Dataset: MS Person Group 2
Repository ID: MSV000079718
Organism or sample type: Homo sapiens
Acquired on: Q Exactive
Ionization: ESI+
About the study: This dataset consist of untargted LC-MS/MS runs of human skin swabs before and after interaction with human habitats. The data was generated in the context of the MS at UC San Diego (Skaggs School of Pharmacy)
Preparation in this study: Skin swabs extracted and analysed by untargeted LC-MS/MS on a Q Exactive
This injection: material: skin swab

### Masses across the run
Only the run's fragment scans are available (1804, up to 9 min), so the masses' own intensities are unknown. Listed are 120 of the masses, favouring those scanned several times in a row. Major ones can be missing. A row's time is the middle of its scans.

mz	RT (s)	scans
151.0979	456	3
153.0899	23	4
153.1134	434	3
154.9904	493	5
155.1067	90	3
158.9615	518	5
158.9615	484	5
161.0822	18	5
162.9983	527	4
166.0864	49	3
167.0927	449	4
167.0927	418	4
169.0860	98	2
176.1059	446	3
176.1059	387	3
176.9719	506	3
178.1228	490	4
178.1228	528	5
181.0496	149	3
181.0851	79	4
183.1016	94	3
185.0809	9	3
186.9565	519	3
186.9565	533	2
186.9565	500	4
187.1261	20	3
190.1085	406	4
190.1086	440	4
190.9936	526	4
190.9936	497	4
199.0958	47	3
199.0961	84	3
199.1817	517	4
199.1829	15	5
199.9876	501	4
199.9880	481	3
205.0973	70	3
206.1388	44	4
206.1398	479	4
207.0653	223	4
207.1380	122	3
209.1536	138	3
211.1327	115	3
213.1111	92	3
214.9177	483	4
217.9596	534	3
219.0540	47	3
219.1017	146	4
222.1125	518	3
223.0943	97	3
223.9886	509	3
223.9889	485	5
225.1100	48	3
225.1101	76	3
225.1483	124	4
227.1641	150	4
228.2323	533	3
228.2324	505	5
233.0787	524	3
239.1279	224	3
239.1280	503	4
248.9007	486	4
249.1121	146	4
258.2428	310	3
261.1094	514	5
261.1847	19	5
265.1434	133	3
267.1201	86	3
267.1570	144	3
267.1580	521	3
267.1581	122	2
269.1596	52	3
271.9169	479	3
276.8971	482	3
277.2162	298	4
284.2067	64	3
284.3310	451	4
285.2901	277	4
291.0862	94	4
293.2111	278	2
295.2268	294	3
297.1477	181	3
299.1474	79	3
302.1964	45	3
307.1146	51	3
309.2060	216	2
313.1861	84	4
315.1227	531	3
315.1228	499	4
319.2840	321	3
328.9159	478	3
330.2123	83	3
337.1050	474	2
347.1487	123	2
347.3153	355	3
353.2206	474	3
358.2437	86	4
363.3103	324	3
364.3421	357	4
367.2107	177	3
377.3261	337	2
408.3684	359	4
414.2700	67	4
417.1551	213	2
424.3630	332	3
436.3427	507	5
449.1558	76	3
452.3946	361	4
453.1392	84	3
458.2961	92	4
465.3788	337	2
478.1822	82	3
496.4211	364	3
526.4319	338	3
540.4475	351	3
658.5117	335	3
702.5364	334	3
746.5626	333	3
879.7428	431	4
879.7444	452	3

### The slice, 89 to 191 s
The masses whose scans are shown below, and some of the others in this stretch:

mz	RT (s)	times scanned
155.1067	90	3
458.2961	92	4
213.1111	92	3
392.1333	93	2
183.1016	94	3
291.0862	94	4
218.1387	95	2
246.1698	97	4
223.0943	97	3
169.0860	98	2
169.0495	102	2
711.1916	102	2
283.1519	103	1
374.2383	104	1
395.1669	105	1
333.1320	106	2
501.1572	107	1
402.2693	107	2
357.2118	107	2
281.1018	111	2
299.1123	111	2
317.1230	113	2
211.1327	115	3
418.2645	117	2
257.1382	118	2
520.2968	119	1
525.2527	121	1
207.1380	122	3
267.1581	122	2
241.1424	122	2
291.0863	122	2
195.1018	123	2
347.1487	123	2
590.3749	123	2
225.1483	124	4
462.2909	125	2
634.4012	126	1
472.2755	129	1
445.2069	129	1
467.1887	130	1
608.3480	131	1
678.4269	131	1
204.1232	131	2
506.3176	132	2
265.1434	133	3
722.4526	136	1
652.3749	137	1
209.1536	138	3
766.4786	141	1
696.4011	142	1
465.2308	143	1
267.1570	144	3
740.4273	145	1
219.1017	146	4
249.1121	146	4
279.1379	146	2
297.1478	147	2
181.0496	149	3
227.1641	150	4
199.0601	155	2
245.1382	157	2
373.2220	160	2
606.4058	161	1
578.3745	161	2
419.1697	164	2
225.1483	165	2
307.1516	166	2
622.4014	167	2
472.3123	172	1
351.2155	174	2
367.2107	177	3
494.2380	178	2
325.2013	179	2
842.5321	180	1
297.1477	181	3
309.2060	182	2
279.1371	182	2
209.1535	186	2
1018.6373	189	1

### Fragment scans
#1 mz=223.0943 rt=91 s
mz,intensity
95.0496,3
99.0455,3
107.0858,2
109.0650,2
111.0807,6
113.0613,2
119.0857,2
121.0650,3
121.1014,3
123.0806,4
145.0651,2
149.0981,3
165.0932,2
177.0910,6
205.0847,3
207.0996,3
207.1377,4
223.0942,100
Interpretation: Best ion formula, uncertain: C10H16NaO4+.
Assigned peaks: m/z 223.0942 C10H16NaO4+ precursor; m/z 205.0847 C10H14NaO3+ (loss of H2O); m/z 145.0651 C10H9O+; m/z 123.0806 C8H11O+ (loss of C2H5NaO3); m/z 121.1014 C9H13+ (loss of CH3NaO4); m/z 121.0650 C8H9O+; m/z 119.0857 C9H11+; m/z 111.0807 C7H11O+ (loss of C3H5NaO3); m/z 109.0650 C7H9O+ (loss of C3H7NaO3); m/z 107.0858 C8H11+ (loss of C2H5NaO4); m/z 95.0496 C6H7O+ (loss of C4H9NaO3)

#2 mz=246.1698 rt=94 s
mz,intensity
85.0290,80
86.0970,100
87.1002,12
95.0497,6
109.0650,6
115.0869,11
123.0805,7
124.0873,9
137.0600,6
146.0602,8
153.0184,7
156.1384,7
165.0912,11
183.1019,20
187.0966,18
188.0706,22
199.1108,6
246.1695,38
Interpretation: Best ion formula, uncertain: C12H24NO4+.
Assigned peaks: m/z 246.1695 C12H24NO4+ precursor; m/z 187.0966 C9H15O4+ (loss of C3H9N); m/z 183.1019 C10H15O3+; m/z 165.0912 C10H13O2+; m/z 156.1384 C9H18NO+ (loss of C3H6O3); m/z 123.0805 C8H11O+; m/z 109.0650 C7H9O+; m/z 95.0497 C6H7O+; m/z 86.0970 C5H12N+ (loss of C7H12O4); m/z 85.0290 C4H5O2+ (loss of C8H19NO2)

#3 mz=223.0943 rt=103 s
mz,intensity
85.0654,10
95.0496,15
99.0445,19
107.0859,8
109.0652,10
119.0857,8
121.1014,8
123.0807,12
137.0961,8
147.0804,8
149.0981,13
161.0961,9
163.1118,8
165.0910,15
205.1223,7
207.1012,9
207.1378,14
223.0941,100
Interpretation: C10H16NaO4+; most likely C10H16O4 as [M+Na]+. No structure assigned. This scan alone may not settle the call.
Assigned peaks: m/z 223.0941 C10H16NaO4+ precursor; m/z 165.0910 C10H13O2+; m/z 147.0804 C10H11O+; m/z 137.0961 C9H13O+ (loss of CH3NaO3); m/z 123.0807 C8H11O+ (loss of C2H5NaO3); m/z 121.1014 C9H13+ (loss of CH3NaO4); m/z 119.0857 C9H11+; m/z 109.0652 C7H9O+ (loss of C3H7NaO3); m/z 107.0859 C8H11+ (loss of C2H5NaO4); m/z 99.0445 C5H7O2+ (loss of C5H9NaO2); m/z 95.0496 C6H7O+ (loss of C4H9NaO3); m/z 85.0654 C5H9O+ (loss of C5H7NaO3)

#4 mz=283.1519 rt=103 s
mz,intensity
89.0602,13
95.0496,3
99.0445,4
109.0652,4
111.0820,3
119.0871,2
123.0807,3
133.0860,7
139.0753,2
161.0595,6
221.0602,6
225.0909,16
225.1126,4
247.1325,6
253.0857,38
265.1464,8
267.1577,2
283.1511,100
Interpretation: Best ion formula, uncertain: C13H24NaO5+.

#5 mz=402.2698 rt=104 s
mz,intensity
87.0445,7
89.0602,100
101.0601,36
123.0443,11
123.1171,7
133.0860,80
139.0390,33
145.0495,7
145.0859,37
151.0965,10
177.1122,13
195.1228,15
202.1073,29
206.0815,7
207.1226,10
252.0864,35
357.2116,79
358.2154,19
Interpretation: Best ion formula, uncertain: C17H40NO9+.
Assigned peaks: m/z 357.2116 C15H33O9+ (loss of C2H7N); m/z 207.1226 C9H19O5+; m/z 202.1073 C9H16NO4+; m/z 195.1228 C8H19O5+; m/z 177.1122 C8H17O4+; m/z 151.0965 C6H15O4+; m/z 145.0859 C7H13O3+; m/z 145.0495 C6H9O4+; m/z 139.0390 C7H7O3+; m/z 123.1171 C9H15+; m/z 123.0443 C7H7O2+; m/z 101.0601 C5H9O2+; m/z 89.0602 C4H9O2+; m/z 87.0445 C4H7O2+

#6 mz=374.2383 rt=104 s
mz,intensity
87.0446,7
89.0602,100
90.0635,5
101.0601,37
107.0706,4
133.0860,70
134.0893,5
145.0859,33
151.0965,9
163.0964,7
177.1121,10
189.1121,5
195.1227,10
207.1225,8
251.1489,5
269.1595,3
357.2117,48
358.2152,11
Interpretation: [M+NH4]+ of C15H32O9; a weak lead is 1,3-bis[2-[2-(2-hydroxyethoxy)ethoxy]ethoxy]propan-2-ol, OCCOCCOCCOCC(O)COCCOCCOCCO or something close to it. Class: Glycerolipids.
Assigned peaks: m/z 357.2117 C15H33O9+ (loss of NH3); m/z 195.1227 C8H19O5+ (loss of C7H17NO4); m/z 189.1121 C9H17O4+; m/z 177.1121 C8H17O4+; m/z 163.0964 C7H15O4+; m/z 151.0965 C6H15O4+; m/z 145.0859 C7H13O3+; m/z 107.0706 C4H11O3+; m/z 101.0601 C5H9O2+; m/z 89.0602 C4H9O2+; m/z 87.0446 C4H7O2+
Chance of each structure for C15H32O9 [M+NH4]+: 1,3-bis[2-[2-(2-hydroxyethoxy)ethoxy]ethoxy]propan-2-ol, OCCOCCOCCOCC(O)COCCOCCOCCO (0.32); OCCOCCOCC(COCCOCCO)OCCOCCO (0.07); OCCOCCOCCOCCOCCOCCOCC(O)CO (0.04); something else (0.57)

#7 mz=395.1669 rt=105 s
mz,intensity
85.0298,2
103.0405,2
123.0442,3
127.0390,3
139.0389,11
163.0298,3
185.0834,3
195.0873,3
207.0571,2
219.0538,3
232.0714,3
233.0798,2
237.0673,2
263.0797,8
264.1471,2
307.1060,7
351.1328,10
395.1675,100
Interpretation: Comes out with scan 6, and together they fit one molecule, C15H32O9, as [M+NH4]+ there and [M+K]+ here. Going by this scan only: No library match. No confident formula. Fragments with one fitting formula: 139.0389 C7H7O3+, 127.0390 C6H7O3+, 123.0442 C7H7O2+.

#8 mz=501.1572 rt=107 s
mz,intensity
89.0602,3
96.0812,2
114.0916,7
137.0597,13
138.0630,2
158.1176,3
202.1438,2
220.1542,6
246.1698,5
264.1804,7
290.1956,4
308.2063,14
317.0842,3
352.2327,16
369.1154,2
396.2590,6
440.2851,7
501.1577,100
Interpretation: Composition C20H30NaO13+; not identified further. This scan alone may not settle the call.

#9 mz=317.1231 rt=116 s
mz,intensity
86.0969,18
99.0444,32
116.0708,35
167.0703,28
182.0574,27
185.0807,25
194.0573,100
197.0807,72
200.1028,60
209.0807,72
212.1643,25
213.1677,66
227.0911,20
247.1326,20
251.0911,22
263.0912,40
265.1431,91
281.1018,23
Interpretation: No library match. No confident formula. Losses from the precursor: 2 H2O to 281.1018, 3 H2O to 263.0912, C5H8O4 to 185.0807. Fragments with one fitting formula: 116.0708 C5H10NO2+, 99.0444 C5H7O2+, 86.0969 C5H12N+.

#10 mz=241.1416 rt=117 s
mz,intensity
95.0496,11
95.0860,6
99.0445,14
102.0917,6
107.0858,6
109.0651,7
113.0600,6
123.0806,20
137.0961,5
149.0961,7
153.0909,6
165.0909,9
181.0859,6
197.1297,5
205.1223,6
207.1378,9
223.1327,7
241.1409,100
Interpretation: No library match. No confident formula. Fragments with one fitting formula: 149.0961 C10H13O+, 137.0961 C9H13O+, 123.0806 C8H11O+, 102.0917 C5H12NO+.

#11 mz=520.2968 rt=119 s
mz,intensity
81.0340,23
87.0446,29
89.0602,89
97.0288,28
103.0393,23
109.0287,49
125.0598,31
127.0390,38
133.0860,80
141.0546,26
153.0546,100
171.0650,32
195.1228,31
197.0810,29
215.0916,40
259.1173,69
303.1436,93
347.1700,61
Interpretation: C21H46NO13+; most likely C21H42O13 as [M+NH4]+. No structure assigned.
Assigned peaks: m/z 259.1173 C12H19O6+; m/z 215.0916 C10H15O5+; m/z 197.0810 C10H13O4+; m/z 195.1228 C8H19O5+; m/z 171.0650 C8H11O4+; m/z 153.0546 C8H9O3+; m/z 141.0546 C7H9O3+; m/z 127.0390 C6H7O3+; m/z 125.0598 C7H9O2+; m/z 109.0287 C6H5O2+; m/z 103.0393 C4H7O3+; m/z 97.0288 C5H5O2+; m/z 89.0602 C4H9O2+; m/z 87.0446 C4H7O2+; m/z 81.0340 C5H5O+

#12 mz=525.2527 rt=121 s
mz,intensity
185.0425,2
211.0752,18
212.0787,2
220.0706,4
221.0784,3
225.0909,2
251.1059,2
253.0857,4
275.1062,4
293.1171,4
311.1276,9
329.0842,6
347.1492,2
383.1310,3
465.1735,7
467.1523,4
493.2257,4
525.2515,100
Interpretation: Elutes with scan 11, and the two masses fit one molecule, C21H42O13, as [M+NH4]+ there and [M+Na]+ here. That would make the ion C21H42NaO13+.
Assigned peaks: m/z 525.2515 C21H42NaO13+ precursor; m/z 493.2257 C20H38NaO12+ (loss of CH4O); m/z 275.1062 C19H15O2+; m/z 253.0857 C16H13O3+; m/z 225.0909 C15H13O2+; m/z 211.0752 C14H11O2+; m/z 185.0425 C6H10NaO5+

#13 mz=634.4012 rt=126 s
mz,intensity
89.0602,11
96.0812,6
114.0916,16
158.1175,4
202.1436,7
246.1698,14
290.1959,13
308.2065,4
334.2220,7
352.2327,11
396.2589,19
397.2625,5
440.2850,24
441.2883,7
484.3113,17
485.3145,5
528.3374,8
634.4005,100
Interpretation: Best ion formula, uncertain: C28H60NO14+.
Assigned peaks: m/z 634.4005 C28H60NO14+ precursor; m/z 528.3374 C24H50NO11+ (loss of C4H10O3); m/z 484.3113 C22H46NO10+ (loss of C6H14O4); m/z 440.2850 C20H42NO9+ (loss of C8H18O5); m/z 396.2589 C18H38NO8+; m/z 352.2327 C16H34NO7+; m/z 334.2220 C16H32NO6+; m/z 308.2065 C14H30NO6+; m/z 290.1959 C14H28NO5+; m/z 246.1698 C12H24NO4+; m/z 202.1436 C10H20NO3+; m/z 158.1175 C8H16NO2+; m/z 114.0916 C6H12NO+; m/z 96.0812 C6H10N+; m/z 89.0602 C4H9O2+

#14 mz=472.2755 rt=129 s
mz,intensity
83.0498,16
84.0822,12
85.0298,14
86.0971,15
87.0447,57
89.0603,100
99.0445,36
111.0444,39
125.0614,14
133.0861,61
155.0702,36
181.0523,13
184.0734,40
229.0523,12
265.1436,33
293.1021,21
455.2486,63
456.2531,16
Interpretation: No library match. No confident formula. Losses from the precursor: NH3 to 455.2486. Fragments with one fitting formula: 155.0702 C8H11O3+, 111.0444 C6H7O2+, 99.0445 C5H7O2+, 89.0603 C4H9O2+, 87.0447 C4H7O2+, 86.0971 C5H12N+, 83.0498 C5H7O+.

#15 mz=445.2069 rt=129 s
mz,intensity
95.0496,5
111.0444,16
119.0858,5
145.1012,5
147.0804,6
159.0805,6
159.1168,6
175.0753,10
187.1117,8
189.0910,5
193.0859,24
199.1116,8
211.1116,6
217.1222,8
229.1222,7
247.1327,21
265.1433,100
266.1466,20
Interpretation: [M+H]+ of C21H32O10; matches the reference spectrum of CC(C=CC1(O)C2(C)COC1(C)CC(OC1OC(CO)C(O)C(O)C1O)C2)=CC(=O)O. Isomers are not excluded.
Assigned peaks: m/z 265.1433 C15H21O4+ (loss of C6H12O6); m/z 247.1327 C15H19O3+ (loss of C6H14O7); m/z 229.1222 C15H17O2+; m/z 217.1222 C14H17O2+; m/z 211.1116 C15H15O+; m/z 199.1116 C14H15O+; m/z 193.0859 C11H13O3+; m/z 189.0910 C12H13O2+; m/z 187.1117 C13H15O+; m/z 175.0753 C11H11O2+; m/z 159.1168 C12H15+; m/z 159.0805 C11H11O+; m/z 147.0804 C10H11O+; m/z 145.1012 C11H13+; m/z 119.0858 C9H11+; m/z 111.0444 C6H7O2+; m/z 95.0496 C6H7O+

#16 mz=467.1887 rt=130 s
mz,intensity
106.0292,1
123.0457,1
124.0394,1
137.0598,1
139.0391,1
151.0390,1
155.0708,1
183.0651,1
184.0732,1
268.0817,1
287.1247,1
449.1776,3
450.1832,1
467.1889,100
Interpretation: Elutes with scan 15, and together they fit one molecule, C21H32O10, as [M+H]+ there and [M+Na]+ here. From this scan alone: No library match. No confident formula. Losses from the precursor: H2O to 449.1776, C6H12O6 to 287.1247. Fragments with one fitting formula: 155.0708 C8H11O3+, 139.0391 C7H7O3+, 124.0394 C6H6NO2+.

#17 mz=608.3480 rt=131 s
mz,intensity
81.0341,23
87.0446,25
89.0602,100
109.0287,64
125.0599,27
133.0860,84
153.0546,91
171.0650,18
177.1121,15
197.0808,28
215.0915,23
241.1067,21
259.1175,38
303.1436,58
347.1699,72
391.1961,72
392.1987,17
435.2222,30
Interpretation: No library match. No confident formula. Fragments with one fitting formula: 153.0546 C8H9O3+, 125.0599 C7H9O2+, 109.0287 C6H5O2+, 89.0602 C4H9O2+, 87.0446 C4H7O2+, 81.0341 C5H5O+.

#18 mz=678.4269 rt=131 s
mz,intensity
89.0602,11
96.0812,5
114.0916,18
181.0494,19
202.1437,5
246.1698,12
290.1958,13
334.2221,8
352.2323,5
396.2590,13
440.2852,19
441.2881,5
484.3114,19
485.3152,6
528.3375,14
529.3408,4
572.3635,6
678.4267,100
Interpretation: Best ion formula, uncertain: C30H64NO15+.
Assigned peaks: m/z 678.4267 C30H64NO15+ precursor; m/z 572.3635 C26H54NO12+ (loss of C4H10O3); m/z 528.3375 C24H50NO11+ (loss of C6H14O4); m/z 484.3114 C22H46NO10+ (loss of C8H18O5); m/z 440.2852 C20H42NO9+; m/z 396.2590 C18H38NO8+; m/z 352.2323 C16H34NO7+; m/z 334.2221 C16H32NO6+; m/z 290.1958 C14H28NO5+; m/z 246.1698 C12H24NO4+; m/z 202.1437 C10H20NO3+; m/z 181.0494 C9H9O4+; m/z 114.0916 C6H12NO+; m/z 96.0812 C6H10N+; m/z 89.0602 C4H9O2+
Chance of each structure for C30H63NO15 [M+H]+: OCCOCCOCCOCCOCCN(CCOCCOCCOCCOCCO)CCOCCOCCOCCOCCO (in silico) (0.09); OCCOCCOCCOCCOCCOCCOCCNCCOCCOCCOCCOCCOCCOCCOCCO (0.04); something else (0.87)

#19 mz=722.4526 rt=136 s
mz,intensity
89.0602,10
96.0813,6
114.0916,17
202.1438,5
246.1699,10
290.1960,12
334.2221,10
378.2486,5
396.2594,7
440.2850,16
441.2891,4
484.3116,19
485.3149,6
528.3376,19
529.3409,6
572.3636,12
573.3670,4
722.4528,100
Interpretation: Best ion formula, uncertain: C32H68NO16+.
Assigned peaks: m/z 722.4528 C32H68NO16+ precursor; m/z 572.3636 C26H54NO12+ (loss of C6H14O4); m/z 528.3376 C24H50NO11+ (loss of C8H18O5); m/z 484.3116 C22H46NO10+; m/z 440.2850 C20H42NO9+; m/z 396.2594 C18H38NO8+; m/z 378.2486 C18H36NO7+; m/z 334.2221 C16H32NO6+; m/z 290.1960 C14H28NO5+; m/z 246.1699 C12H24NO4+; m/z 202.1438 C10H20NO3+; m/z 114.0916 C6H12NO+; m/z 96.0813 C6H10N+; m/z 89.0602 C4H9O2+
Chance of each structure for C32H67NO16 [M+H]+: OCCOCCOCCOCCOCCOCCOCCOCCNCCOCCOCCOCCOCCOCCOCCOCCO (0.11); OCCOCCOCCOCCOCCOCCN(CCOCCOCCOCCOCCO)CCOCCOCCOCCOCCO (in silico) (0.03); something else (0.86)

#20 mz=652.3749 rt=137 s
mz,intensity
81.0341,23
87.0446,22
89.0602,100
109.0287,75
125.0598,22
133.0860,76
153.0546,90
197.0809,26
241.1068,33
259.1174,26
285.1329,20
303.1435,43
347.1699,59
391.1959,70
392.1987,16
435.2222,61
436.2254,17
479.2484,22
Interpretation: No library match. No confident formula. Fragments with one fitting formula: 153.0546 C8H9O3+, 125.0598 C7H9O2+, 109.0287 C6H5O2+, 89.0602 C4H9O2+, 87.0446 C4H7O2+, 81.0341 C5H5O+.

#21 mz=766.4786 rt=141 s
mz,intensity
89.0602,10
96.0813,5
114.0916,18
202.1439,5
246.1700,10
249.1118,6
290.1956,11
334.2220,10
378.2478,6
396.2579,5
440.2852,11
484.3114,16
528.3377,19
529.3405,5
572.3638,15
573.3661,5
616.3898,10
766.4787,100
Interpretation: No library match. No confident formula. Fragments with one fitting formula: 114.0916 C6H12NO+, 96.0813 C6H10N+, 89.0602 C4H9O2+.

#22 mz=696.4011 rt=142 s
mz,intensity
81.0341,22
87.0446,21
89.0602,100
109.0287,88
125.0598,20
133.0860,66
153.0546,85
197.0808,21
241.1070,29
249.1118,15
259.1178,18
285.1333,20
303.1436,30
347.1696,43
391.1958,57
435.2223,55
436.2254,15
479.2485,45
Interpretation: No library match. No confident formula. Fragments with one fitting formula: 153.0546 C8H9O3+, 125.0598 C7H9O2+, 109.0287 C6H5O2+, 89.0602 C4H9O2+, 87.0446 C4H7O2+, 81.0341 C5H5O+.

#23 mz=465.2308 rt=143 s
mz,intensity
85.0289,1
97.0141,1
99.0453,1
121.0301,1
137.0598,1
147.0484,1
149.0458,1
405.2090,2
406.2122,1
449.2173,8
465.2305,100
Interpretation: Composition C19H38NaO11+; not identified further. Another ion of the same compound would help confirm this.

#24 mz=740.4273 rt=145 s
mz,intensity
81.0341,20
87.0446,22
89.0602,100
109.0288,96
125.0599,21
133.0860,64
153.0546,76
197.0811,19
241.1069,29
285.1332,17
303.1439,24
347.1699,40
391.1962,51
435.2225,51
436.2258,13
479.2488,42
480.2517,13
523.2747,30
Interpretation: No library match. No confident formula. Fragments with one fitting formula: 153.0546 C8H9O3+, 125.0599 C7H9O2+, 109.0288 C6H5O2+, 89.0602 C4H9O2+, 87.0446 C4H7O2+, 81.0341 C5H5O+.

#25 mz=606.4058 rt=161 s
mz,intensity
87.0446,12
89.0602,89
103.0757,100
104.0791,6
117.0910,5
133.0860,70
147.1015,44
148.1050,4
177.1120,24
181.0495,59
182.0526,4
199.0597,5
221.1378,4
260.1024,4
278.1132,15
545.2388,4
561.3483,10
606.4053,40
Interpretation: C27H60NO13+; most likely C27H56O13 as [M+NH4]+. No structure assigned.
Assigned peaks: m/z 606.4053 C27H60NO13+ precursor; m/z 561.3483 C25H53O13+ (loss of C2H7N); m/z 199.0597 C9H11O5+; m/z 181.0495 C9H9O4+; m/z 177.1120 C8H17O4+; m/z 147.1015 C7H15O3+; m/z 117.0910 C6H13O2+; m/z 103.0757 C5H11O2+; m/z 89.0602 C4H9O2+; m/z 87.0446 C4H7O2+
Chance of each structure for C27H56O13 [M+NH4]+: CCOCCOCCOCCOCCOCCOCCOCCOCCOCCOCCOCCOCCOC (0.40); CCCOCCOCCOCCOCCOCCOCCOCCOCCOCCOCCOCCOCCO (0.06); something else (0.54)

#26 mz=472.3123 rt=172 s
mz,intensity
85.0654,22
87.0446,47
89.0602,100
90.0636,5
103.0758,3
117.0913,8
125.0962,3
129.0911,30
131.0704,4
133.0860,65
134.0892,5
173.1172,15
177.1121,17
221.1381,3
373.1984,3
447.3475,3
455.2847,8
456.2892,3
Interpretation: Tentatively C=CCOCCOCCOCCOCCOCCOCCOCCOCCOCCO (C21H42O10, [M+NH4]+). Class: Organooxygen compounds.
Assigned peaks: m/z 455.2847 C21H43O10+ (loss of NH3); m/z 177.1121 C8H17O4+; m/z 173.1172 C9H17O3+; m/z 131.0704 C6H11O3+; m/z 129.0911 C7H13O2+; m/z 117.0913 C6H13O2+; m/z 89.0602 C4H9O2+; m/z 87.0446 C4H7O2+; m/z 85.0654 C5H9O+
Chance of each structure for C21H42O10 [M+NH4]+: C=CCOCCOCCOCCOCCOCCOCCOCCOCCOCCO (0.60); something else (0.40)

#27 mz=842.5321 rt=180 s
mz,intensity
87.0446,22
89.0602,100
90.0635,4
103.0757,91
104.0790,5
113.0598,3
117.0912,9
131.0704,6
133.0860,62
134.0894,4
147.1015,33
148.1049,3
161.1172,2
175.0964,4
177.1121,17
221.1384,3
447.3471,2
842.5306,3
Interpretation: C37H80NO19+; most likely C37H76O19 as [M+NH4]+. No structure assigned.
Assigned peaks: m/z 842.5306 C37H80NO19+ precursor; m/z 177.1121 C8H17O4+; m/z 147.1015 C7H15O3+; m/z 131.0704 C6H11O3+; m/z 117.0912 C6H13O2+; m/z 103.0757 C5H11O2+; m/z 89.0602 C4H9O2+; m/z 87.0446 C4H7O2+
Chance of each structure for C37H76O19 [M+NH4]+: COCCOCCOCCOCCOCCOCCOCCOCCOCCOCCOCCOCCOCCOCCOCCOCCOCCOCCO (0.49); something else (0.51)

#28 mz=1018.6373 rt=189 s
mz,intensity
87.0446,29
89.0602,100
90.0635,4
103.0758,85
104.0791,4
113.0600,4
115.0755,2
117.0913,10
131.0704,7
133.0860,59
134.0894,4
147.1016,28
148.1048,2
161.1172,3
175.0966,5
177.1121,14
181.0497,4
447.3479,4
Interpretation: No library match. No confident formula. Fragments with one fitting formula: 147.1016 C7H15O3+, 131.0704 C6H11O3+, 117.0913 C6H13O2+, 103.0758 C5H11O2+, 89.0602 C4H9O2+, 87.0446 C4H7O2+.

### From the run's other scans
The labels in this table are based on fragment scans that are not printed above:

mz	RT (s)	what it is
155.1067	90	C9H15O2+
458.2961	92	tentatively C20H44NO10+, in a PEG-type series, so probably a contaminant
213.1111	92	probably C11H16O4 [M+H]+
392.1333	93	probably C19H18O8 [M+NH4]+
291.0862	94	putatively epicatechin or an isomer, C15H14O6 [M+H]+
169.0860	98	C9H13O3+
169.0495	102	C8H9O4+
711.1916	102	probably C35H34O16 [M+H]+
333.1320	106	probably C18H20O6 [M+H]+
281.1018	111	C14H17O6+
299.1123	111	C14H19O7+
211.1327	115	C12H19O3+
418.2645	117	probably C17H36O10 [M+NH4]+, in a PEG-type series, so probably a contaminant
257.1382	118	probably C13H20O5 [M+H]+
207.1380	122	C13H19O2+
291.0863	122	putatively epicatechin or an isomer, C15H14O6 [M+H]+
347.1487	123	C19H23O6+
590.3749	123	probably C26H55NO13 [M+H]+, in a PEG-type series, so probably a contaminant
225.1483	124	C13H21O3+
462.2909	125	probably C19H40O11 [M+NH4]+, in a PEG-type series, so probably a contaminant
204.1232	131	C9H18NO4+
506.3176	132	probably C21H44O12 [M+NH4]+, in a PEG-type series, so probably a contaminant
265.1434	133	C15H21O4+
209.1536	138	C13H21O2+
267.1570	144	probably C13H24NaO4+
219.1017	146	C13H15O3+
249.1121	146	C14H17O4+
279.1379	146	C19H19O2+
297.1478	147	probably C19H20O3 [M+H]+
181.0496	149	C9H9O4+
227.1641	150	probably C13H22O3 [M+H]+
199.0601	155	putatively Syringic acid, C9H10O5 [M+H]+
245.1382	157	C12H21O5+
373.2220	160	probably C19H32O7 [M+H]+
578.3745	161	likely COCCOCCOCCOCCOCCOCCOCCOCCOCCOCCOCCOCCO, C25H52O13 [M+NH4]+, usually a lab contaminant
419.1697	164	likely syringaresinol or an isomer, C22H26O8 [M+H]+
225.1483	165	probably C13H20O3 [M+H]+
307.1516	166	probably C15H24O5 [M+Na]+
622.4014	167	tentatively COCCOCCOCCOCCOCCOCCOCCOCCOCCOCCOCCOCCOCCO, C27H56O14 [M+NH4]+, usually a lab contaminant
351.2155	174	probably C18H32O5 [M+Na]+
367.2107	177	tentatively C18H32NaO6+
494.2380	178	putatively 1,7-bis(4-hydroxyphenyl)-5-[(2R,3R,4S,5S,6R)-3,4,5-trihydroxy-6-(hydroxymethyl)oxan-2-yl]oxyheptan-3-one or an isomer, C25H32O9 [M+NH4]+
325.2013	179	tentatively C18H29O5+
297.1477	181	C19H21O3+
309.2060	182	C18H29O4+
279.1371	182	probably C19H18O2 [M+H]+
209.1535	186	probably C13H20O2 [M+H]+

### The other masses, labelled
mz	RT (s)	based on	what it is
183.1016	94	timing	probably [M+H-H2O]+ of the molecule that gives 223.0943 (C10H16O4)
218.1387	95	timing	probably [M+NH4]+ of the molecule that gives 223.0943 (C10H16O4)
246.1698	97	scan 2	tentatively C12H24NO4+
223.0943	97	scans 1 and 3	probably C10H16O4 [M+Na]+
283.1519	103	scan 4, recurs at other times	tentatively C13H24NaO5+ (perhaps background, or a peak's tail)
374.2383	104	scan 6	tentatively 1,3-bis[2-[2-(2-hydroxyethoxy)ethoxy]ethoxy]propan-2-ol or an isomer, C15H32O9 [M+NH4]+, usually a lab contaminant
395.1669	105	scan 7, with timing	probably [M+K]+ of the molecule that gives 374.2383 (C15H32O9), usually a lab contaminant
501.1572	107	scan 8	probably C20H30NaO13+
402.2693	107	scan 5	tentatively C17H40NO9+
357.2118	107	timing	probably [M+H]+ of the molecule that gives 374.2383 (C15H32O9), usually a lab contaminant
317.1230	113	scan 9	unlabelled
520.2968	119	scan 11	probably C21H42O13 [M+NH4]+
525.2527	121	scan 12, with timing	probably [M+Na]+ of the molecule that gives 520.2968 (C21H42O13)
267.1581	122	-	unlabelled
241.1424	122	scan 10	unlabelled
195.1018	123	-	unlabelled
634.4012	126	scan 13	tentatively C28H60NO14+, in a PEG-type series, so probably a contaminant
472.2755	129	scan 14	unlabelled
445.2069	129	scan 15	putatively CC(C=CC1(O)C2(C)COC1(C)CC(OC1OC(CO)C(O)C(O)C1O)C2)=CC(=O)O or an isomer, C21H32O10 [M+H]+
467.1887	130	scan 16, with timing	probably [M+Na]+ of the molecule that gives 445.2069 (C21H32O10)
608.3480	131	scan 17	unlabelled
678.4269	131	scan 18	tentatively C30H64NO15+, in a PEG-type series, so probably a contaminant
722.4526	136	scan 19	tentatively C32H68NO16+, in a PEG-type series, so probably a contaminant
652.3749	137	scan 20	unlabelled
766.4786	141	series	likely an ethoxylated polymer, one of a series with steps of C2H4O
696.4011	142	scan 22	unlabelled
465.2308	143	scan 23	probably C19H38NaO11+
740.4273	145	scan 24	unlabelled
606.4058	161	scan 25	probably C27H56O13 [M+NH4]+, in a PEG-type series, so probably a contaminant
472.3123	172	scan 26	tentatively C=CCOCCOCCOCCOCCOCCOCCOCCOCCOCCO, C21H42O10 [M+NH4]+, usually a lab contaminant
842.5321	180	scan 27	probably C37H76O19 [M+NH4]+, in a PEG-type series, so probably a contaminant
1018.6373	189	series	likely an ethoxylated polymer, one of a series with steps of C2H4O

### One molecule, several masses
- At 97 s, 3 masses probably come from one molecule, C10H16O4: 223.0943 [M+Na]+, 218.1387 [M+NH4]+ and 183.1016 [M+H-H2O]+.
- At 104 s, 3 masses probably come from one molecule, tentatively 1,3-bis[2-[2-(2-hydroxyethoxy)ethoxy]ethoxy]propan-2-ol or an isomer (C15H32O9), usually a lab contaminant: 374.2383 [M+NH4]+, 357.2118 [M+H]+ and 395.1669 [M+K]+.
- At 119 s, 2 masses probably come from one molecule, C21H42O13: 520.2968 [M+NH4]+ and 525.2527 [M+Na]+.
- At 129 s, 2 masses probably come from one molecule, putatively CC(C=CC1(O)C2(C)COC1(C)CC(OC1OC(CO)C(O)C(O)C1O)C2)=CC(=O)O or an isomer (C21H32O10): 445.2069 [M+H]+ and 467.1887 [M+Na]+.